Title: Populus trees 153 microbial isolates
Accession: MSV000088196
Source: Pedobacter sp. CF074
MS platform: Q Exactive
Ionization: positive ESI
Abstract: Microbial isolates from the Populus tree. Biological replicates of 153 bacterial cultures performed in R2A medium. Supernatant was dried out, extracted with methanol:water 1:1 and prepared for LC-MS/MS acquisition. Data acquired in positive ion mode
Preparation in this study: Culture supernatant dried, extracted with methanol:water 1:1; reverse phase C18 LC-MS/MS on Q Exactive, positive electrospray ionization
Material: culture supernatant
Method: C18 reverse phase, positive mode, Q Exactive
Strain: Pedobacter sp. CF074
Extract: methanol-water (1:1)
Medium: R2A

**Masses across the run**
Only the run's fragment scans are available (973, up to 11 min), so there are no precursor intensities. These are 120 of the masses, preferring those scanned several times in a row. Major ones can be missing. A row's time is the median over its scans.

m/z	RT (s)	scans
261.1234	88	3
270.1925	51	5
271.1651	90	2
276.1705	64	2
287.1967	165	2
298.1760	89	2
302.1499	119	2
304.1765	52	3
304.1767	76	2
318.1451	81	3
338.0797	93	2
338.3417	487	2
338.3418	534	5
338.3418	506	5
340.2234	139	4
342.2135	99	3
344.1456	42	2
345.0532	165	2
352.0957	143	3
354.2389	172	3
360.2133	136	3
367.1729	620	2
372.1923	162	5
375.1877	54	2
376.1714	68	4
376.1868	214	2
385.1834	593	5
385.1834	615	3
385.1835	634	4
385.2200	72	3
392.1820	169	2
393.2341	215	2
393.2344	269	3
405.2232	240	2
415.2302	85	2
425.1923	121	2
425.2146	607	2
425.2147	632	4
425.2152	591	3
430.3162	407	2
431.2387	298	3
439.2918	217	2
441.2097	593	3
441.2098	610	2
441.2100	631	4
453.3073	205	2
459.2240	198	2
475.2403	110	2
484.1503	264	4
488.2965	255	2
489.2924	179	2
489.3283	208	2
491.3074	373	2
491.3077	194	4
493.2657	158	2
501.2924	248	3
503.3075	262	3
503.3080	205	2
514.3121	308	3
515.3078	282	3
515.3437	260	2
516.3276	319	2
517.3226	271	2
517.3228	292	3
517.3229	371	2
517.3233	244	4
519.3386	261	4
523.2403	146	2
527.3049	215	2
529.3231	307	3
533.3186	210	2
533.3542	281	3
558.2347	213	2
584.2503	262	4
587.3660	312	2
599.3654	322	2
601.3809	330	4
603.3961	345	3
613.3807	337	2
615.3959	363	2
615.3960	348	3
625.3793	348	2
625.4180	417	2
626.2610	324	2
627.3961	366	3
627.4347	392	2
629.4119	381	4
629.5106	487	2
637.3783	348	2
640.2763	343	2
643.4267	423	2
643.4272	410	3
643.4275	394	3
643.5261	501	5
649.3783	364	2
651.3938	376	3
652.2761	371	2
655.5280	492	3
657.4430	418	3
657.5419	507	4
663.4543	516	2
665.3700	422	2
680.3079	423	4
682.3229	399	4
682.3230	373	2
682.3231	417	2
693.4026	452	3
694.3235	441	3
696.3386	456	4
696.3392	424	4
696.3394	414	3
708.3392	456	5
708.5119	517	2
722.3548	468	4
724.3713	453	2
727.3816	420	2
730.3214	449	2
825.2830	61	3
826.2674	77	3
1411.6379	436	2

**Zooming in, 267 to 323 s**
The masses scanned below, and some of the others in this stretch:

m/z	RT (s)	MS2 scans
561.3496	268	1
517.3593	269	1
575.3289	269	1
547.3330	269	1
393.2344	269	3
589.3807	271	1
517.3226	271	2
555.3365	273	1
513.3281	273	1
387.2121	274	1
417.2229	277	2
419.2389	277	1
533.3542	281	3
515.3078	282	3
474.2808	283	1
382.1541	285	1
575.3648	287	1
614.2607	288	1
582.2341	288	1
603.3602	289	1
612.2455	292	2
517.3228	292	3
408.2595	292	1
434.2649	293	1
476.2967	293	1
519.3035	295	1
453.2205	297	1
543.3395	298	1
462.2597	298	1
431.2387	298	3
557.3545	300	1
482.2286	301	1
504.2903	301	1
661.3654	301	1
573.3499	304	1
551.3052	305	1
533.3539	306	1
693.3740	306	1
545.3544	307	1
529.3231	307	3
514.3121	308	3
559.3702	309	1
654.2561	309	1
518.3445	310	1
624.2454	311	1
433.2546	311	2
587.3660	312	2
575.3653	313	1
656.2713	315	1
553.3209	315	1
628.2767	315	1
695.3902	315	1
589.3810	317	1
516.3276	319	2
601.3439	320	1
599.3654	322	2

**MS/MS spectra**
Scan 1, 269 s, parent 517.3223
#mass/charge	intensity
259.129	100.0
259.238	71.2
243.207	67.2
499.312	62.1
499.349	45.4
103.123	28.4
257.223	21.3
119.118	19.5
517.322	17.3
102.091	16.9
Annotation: Precursor loses H2O to 499.312. Tentative composition C24H45N4O8+. This scan alone may not settle the call.

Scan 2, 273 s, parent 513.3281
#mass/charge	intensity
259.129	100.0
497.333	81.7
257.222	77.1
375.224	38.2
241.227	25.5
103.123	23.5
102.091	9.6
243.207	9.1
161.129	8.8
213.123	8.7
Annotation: Ion formula C25H45N4O7+; adduct and structure open. This ion alone may not settle the call.

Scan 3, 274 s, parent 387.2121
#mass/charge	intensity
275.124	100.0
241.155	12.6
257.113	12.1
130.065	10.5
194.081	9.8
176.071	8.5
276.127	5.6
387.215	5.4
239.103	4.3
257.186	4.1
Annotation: Precursor loses C6H10O4 to 241.155. By mass alone: 130.065 C9H8N+. Candidate ion formulas, none certain: C18H31N2O7+, score 0.26. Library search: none.

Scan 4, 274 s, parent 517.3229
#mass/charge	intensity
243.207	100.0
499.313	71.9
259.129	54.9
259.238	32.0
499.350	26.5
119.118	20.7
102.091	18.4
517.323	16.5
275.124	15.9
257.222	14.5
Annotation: Precursor loses H2O to 499.313. Tentative composition C24H45N4O8+. This scan alone may not settle the call.

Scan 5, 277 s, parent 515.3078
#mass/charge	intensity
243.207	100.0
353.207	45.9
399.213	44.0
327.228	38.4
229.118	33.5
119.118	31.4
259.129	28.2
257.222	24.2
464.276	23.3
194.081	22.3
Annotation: Assigned ions: 353.207 C18H29N2O5+, 243.207 C13H27N2O2+. C24H43N4O8+; most likely C24H42N4O8 as [M+H]+. No structure assigned. Likely class: Fatty Acyls.

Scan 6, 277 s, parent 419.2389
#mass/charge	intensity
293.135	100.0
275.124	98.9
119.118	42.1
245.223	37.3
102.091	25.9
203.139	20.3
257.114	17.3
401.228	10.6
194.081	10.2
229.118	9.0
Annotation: C19H35N2O8+; most likely C19H34N2O8 as [M+H]+. No structure assigned.
Chance of each structure for C19H34N2O8 [M+H]+: CCCCCCCC(=O)N(O)CCCCCNC(=O)CC(O)(CC(=O)O)C(=O)O (in silico), p=21% | CC(C)CCCCC(=O)N(O)CCCCCNC(=O)CC(O)(CC(=O)O)C(=O)O (in silico), p=3% | none of these, p=76%

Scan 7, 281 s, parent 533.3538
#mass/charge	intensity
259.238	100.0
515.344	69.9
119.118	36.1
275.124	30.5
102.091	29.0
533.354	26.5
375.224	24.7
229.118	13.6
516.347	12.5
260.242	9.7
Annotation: C25H49N4O8+; most likely C25H48N4O8 as [M+H]+. No structure assigned.

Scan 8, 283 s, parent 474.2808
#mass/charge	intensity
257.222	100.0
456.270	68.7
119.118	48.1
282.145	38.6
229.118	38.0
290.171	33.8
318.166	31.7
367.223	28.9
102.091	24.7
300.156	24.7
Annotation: C22H40N3O8+; most likely C22H39N3O8 as [M+H]+. No structure assigned.

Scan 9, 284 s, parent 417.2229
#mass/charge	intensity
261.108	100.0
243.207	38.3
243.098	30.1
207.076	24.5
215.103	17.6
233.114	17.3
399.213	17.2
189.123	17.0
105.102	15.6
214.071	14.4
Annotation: Precursor loses H2O to 399.213. Tentative composition C19H33N2O8+.

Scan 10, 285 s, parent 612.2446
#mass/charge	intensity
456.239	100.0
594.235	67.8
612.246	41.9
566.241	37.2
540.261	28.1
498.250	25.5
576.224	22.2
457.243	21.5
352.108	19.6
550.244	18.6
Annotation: Best formula C31H35F2N5O4S as [M+H]+; not identified further.

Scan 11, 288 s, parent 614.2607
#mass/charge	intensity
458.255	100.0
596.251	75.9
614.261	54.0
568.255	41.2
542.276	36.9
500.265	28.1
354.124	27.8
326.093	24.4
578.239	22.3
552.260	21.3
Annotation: Fragment formulas: 596.251 C34H35FN5O2S+, 578.239 C34H33FN5OS+, 568.255 C33H35FN5OS+, 552.260 C33H35FN5S+, 542.276 C32H37FN5S+, 500.265 C29H34N5O3+. C34H37FN5O3S+ fits the precursor's mass; [M+H]+ of C34H36FN5O3S. Structure not assigned.

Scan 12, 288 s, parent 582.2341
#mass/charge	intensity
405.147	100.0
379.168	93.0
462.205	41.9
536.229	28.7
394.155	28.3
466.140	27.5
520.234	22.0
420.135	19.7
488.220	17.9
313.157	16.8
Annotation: Precursor loses CH2O2 to 536.229. No formula scored well. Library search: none.

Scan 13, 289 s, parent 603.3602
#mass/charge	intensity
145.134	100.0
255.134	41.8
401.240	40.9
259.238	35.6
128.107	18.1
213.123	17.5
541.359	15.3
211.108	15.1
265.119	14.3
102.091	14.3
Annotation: By mass alone: 145.134 C7H17N2O+, 128.107 C7H14NO+, 102.091 C5H12NO+. Candidate ion formulas, none certain: C28H51N4O10+, score 0.20. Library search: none.

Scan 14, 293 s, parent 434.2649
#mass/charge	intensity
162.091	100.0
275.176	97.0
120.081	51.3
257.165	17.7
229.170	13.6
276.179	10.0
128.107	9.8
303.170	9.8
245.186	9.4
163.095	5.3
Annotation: Fragment formulas: 275.176 C16H23N2O2+, 257.165 C16H21N2O+, 162.091 C10H12NO+, 120.081 C8H10N+. C23H36N3O5+; most likely C23H35N3O5 as [M+H]+. No structure assigned.

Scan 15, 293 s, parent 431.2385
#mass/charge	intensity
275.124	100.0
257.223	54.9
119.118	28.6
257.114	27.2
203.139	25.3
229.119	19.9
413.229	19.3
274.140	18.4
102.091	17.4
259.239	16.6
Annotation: C20H35N2O8+; most likely C20H34N2O8 as [M+H]+. No structure assigned.

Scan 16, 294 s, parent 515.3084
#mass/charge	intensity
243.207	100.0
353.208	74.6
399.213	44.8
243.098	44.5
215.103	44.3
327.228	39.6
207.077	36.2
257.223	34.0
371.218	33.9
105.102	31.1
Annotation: C24H43N4O8+; most likely C24H42N4O8 as [M+H]+. No structure assigned. This scan alone may not settle the call.

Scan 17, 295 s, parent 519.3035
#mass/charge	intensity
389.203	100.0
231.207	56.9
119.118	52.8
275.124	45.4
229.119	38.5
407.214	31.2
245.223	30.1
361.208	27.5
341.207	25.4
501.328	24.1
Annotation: C23H43N4O9+; most likely C23H42N4O9 as [M+H]+. No structure assigned.

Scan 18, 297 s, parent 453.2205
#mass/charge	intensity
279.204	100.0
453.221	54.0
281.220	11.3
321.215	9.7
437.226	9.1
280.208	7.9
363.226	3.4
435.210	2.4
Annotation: Appears at about the same time as scan 15, and together they fit one molecule, C20H34N2O8, as [M+H]+ there and [M+Na]+ here. The ion is then C20H34N2NaO8+.

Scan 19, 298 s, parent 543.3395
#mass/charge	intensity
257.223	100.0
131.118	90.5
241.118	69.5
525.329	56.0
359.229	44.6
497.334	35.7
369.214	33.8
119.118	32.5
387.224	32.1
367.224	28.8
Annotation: Precursor loses H2O to 525.329, CH2O2 to 497.334. Assigned ions: 525.329 C26H45N4O7+, 257.223 C14H29N2O2+, 241.118 C11H17N2O4+, 131.118 C6H15N2O+. Tentative composition C26H47N4O8+.

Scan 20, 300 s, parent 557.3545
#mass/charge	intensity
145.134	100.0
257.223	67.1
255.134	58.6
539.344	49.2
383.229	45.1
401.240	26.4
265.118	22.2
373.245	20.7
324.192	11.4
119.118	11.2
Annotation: Peaks explained: 257.223 C14H29N2O2+, 145.134 C7H17N2O+. C27H49N4O8+; most likely C27H48N4O8 as [M+H]+. No structure assigned.

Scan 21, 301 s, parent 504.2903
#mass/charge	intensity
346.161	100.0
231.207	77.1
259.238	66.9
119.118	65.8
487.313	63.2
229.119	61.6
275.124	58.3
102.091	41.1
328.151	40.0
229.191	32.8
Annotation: By mass alone: 119.118 C5H15N2O+, 102.091 C5H12NO+. Candidate ion formulas, none certain: C23H42N3O9+, score 0.15. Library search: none.

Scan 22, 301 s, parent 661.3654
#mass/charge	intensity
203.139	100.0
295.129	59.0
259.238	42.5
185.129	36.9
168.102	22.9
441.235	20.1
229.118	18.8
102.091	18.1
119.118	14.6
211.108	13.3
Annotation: By mass alone: 119.118 C5H15N2O+, 102.091 C5H12NO+. Candidate ion formulas, none certain: C30H53N4O12+, score 0.12. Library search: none.

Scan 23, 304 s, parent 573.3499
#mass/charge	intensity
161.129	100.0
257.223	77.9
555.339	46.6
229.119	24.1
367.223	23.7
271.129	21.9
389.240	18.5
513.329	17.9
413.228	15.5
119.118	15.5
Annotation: C27H49N4O9+; most likely C27H48N4O9 as [M+H]+. No structure assigned. Likely class: Fatty Acyls.

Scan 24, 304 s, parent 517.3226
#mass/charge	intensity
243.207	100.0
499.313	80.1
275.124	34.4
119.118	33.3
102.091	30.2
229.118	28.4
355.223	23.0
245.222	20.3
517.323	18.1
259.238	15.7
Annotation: Fragment formulas: 499.313 C24H43N4O7+, 275.124 C11H19N2O6+, 243.207 C13H27N2O2+. C24H45N4O8+; most likely C24H44N4O8 as [M+H]+. No structure assigned. Likely class: Fatty Acyls.

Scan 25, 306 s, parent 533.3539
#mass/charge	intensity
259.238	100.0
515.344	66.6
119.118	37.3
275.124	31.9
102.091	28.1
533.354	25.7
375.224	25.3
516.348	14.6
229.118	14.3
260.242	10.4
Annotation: C25H49N4O8+; most likely C25H48N4O8 as [M+H]+. No structure assigned. Likely class: Fatty Acyls.

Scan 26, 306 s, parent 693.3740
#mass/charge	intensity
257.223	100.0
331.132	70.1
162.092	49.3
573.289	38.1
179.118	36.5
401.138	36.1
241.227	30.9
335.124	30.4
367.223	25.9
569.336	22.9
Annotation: No formula scored well. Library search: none.

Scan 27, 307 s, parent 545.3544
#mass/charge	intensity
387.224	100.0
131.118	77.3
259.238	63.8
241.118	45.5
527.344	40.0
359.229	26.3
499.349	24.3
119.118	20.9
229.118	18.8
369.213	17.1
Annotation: Fragment formulas: 527.344 C26H47N4O7+, 387.224 C17H31N4O6+, 359.229 C16H31N4O5+, 259.238 C14H31N2O2+, 241.118 C11H17N2O4+, 131.118 C6H15N2O+. C26H49N4O8+; most likely C26H48N4O8 as [M+H]+. No structure assigned. Likely class: Fatty Acyls.

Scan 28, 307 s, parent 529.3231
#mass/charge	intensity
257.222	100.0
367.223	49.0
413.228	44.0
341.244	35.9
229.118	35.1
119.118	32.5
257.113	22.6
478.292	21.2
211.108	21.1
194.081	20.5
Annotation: By mass alone: 119.118 C5H15N2O+. Candidate ion formulas, none certain: C25H45N4O8+, score 0.42. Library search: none.

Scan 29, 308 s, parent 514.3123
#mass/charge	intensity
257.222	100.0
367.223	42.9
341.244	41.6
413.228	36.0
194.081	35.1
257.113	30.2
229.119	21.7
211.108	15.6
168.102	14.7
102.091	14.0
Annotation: Tentative composition C25H44N3O8+.

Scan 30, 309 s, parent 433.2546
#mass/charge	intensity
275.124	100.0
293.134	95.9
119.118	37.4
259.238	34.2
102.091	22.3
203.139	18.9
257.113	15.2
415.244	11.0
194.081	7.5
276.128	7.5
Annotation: C20H37N2O8+; most likely C20H36N2O8 as [M+H]+. No structure assigned.

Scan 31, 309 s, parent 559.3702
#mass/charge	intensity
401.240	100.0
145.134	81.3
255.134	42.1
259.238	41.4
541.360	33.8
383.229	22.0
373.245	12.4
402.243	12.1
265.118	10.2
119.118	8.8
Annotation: Peaks explained: 401.240 C18H33N4O6+, 259.238 C14H31N2O2+, 255.134 C12H19N2O4+, 145.134 C7H17N2O+. C27H51N4O8+; most likely C27H50N4O8 as [M+H]+. No structure assigned. Likely class: Fatty Acyls.

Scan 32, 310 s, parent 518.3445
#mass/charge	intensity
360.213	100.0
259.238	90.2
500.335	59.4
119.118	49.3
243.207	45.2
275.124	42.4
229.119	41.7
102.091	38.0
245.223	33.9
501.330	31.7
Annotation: By mass alone: 119.118 C5H15N2O+, 102.091 C5H12NO+. No formula scored well. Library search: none.

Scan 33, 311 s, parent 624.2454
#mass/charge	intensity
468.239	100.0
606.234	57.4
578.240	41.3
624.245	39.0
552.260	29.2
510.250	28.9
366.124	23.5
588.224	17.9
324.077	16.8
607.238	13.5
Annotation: Precursor loses H2O to 606.234, 2 H2O to 588.224, CH2O2 to 578.240. No formula scored well. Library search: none.

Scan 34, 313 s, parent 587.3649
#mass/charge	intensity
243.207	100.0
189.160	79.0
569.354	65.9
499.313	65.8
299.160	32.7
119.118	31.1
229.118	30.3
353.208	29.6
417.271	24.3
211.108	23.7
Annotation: C28H51N4O9+; most likely C28H50N4O9 as [M+H]+. No structure assigned. Likely class: Fatty Acyls.
Chance of each structure for C28H50N4O9 [M+H]+: CCCCCC=CC(=O)N(O)CCCCCNC(=O)CC(O)(CC(=O)NCCCCCN(O)C(=O)CCC)C(=O)O (in silico), p=10% | none of these, p=90%

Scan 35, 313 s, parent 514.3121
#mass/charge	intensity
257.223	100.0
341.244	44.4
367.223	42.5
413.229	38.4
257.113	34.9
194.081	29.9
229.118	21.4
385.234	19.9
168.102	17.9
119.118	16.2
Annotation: Assigned ions: 413.229 C20H33N2O7+, 367.223 C19H31N2O5+, 341.244 C18H33N2O4+, 257.223 C14H29N2O2+, 257.113 C11H17N2O5+, 194.081 C10H12NO3+. Tentative composition C25H44N3O8+.

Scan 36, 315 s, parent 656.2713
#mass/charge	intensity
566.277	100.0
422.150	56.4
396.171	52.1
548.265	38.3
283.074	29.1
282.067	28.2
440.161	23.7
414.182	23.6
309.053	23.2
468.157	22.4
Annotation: No formula scored well. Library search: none.

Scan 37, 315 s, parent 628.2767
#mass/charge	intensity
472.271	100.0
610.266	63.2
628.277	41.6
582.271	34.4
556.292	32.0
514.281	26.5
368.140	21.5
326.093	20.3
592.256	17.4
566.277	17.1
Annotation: Assigned product ions: 610.266 C32H38F2N5O3S+, 592.256 C32H36F2N5O2S+, 582.271 C31H38F2N5O2S+, 566.277 C31H38F2N5OS+. Best formula C32H39F2N5O4S as [M+H]+; not identified further.

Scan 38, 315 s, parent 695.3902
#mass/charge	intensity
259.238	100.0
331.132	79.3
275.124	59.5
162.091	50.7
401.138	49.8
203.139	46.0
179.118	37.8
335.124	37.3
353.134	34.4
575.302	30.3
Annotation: No formula scored well. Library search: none.

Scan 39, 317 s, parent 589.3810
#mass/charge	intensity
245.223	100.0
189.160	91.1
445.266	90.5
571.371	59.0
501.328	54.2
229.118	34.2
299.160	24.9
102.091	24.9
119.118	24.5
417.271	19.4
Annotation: C28H53N4O9+; most likely C28H52N4O9 as [M+H]+. No structure assigned.
Chance of each structure for C28H52N4O9 [M+H]+: CCCCCCCC(=O)N(O)CCCCCNC(=O)CC(O)(CC(=O)NCCCCCN(O)C(=O)CCC)C(=O)O (in silico), p=10% | none of these, p=90%

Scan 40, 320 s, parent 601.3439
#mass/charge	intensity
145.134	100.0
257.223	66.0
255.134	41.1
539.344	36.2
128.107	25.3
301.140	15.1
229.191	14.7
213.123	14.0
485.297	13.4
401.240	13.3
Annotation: By mass alone: 145.134 C7H17N2O+, 128.107 C7H14NO+. Candidate ion formulas, none certain: C28H49N4O10+, score 0.27. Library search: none.

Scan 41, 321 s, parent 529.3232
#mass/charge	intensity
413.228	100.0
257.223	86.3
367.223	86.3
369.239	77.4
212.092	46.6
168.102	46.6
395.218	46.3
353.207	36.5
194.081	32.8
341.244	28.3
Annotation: Candidate ion formulas, none certain: C25H45N4O8+, score 0.37. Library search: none.

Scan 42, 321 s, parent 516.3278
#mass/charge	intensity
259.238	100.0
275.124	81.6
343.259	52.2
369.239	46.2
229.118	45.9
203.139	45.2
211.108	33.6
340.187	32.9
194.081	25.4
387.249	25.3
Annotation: Candidate ion formulas, none certain: C25H46N3O8+, score 0.28. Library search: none.

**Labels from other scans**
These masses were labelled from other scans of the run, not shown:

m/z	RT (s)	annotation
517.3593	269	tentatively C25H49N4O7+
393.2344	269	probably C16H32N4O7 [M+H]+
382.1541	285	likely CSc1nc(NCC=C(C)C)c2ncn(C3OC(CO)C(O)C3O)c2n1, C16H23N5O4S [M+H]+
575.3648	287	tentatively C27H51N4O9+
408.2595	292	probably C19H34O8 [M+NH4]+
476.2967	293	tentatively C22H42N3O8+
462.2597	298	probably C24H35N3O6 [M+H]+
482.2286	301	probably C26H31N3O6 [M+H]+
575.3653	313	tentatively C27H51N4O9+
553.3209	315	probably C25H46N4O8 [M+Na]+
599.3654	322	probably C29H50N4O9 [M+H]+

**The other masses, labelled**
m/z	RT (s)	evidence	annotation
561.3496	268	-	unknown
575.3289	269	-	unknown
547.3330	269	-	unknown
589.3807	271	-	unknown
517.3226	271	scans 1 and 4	tentatively C24H45N4O8+
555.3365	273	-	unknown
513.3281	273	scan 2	probably C25H45N4O7+
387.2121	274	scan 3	unknown
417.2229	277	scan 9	tentatively C19H33N2O8+
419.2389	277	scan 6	probably C19H34N2O8 [M+H]+
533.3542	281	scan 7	probably C25H48N4O8 [M+H]+
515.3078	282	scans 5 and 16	probably C24H42N4O8 [M+H]+
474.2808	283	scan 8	probably C22H39N3O8 [M+H]+
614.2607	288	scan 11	probably C34H36FN5O3S [M+H]+
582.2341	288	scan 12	unknown
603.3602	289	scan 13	unknown
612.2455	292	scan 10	probably C31H35F2N5O4S [M+H]+
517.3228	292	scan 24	probably C24H44N4O8 [M+H]+
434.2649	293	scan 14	probably C23H35N3O5 [M+H]+
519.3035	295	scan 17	probably C23H42N4O9 [M+H]+
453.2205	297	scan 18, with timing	probably [M+Na]+ of the molecule that gives 431.2387 (C20H34N2O8)
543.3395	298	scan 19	tentatively C26H47N4O8+
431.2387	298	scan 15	probably C20H34N2O8 [M+H]+
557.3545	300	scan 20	probably C27H48N4O8 [M+H]+
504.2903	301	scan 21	unknown
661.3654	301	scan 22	unknown
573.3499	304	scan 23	probably C27H48N4O9 [M+H]+
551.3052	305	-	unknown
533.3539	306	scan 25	probably C25H48N4O8 [M+H]+
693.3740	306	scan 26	unknown
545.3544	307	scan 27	probably C26H48N4O8 [M+H]+
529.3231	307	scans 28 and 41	unknown
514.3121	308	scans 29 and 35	tentatively C25H44N3O8+
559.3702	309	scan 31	probably C27H50N4O8 [M+H]+
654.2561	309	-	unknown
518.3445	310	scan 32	unknown
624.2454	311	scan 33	unknown
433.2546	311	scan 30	probably C20H36N2O8 [M+H]+
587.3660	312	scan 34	probably C28H50N4O9 [M+H]+
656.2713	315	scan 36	unknown
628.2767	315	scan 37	probably C32H39F2N5O4S [M+H]+
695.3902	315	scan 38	unknown
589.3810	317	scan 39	probably C28H52N4O9 [M+H]+
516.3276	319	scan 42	unknown
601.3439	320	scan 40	unknown

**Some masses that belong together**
- At 298 s, 2 masses probably come from one molecule, C20H34N2O8: 431.2387 [M+H]+ and 453.2205 [M+Na]+.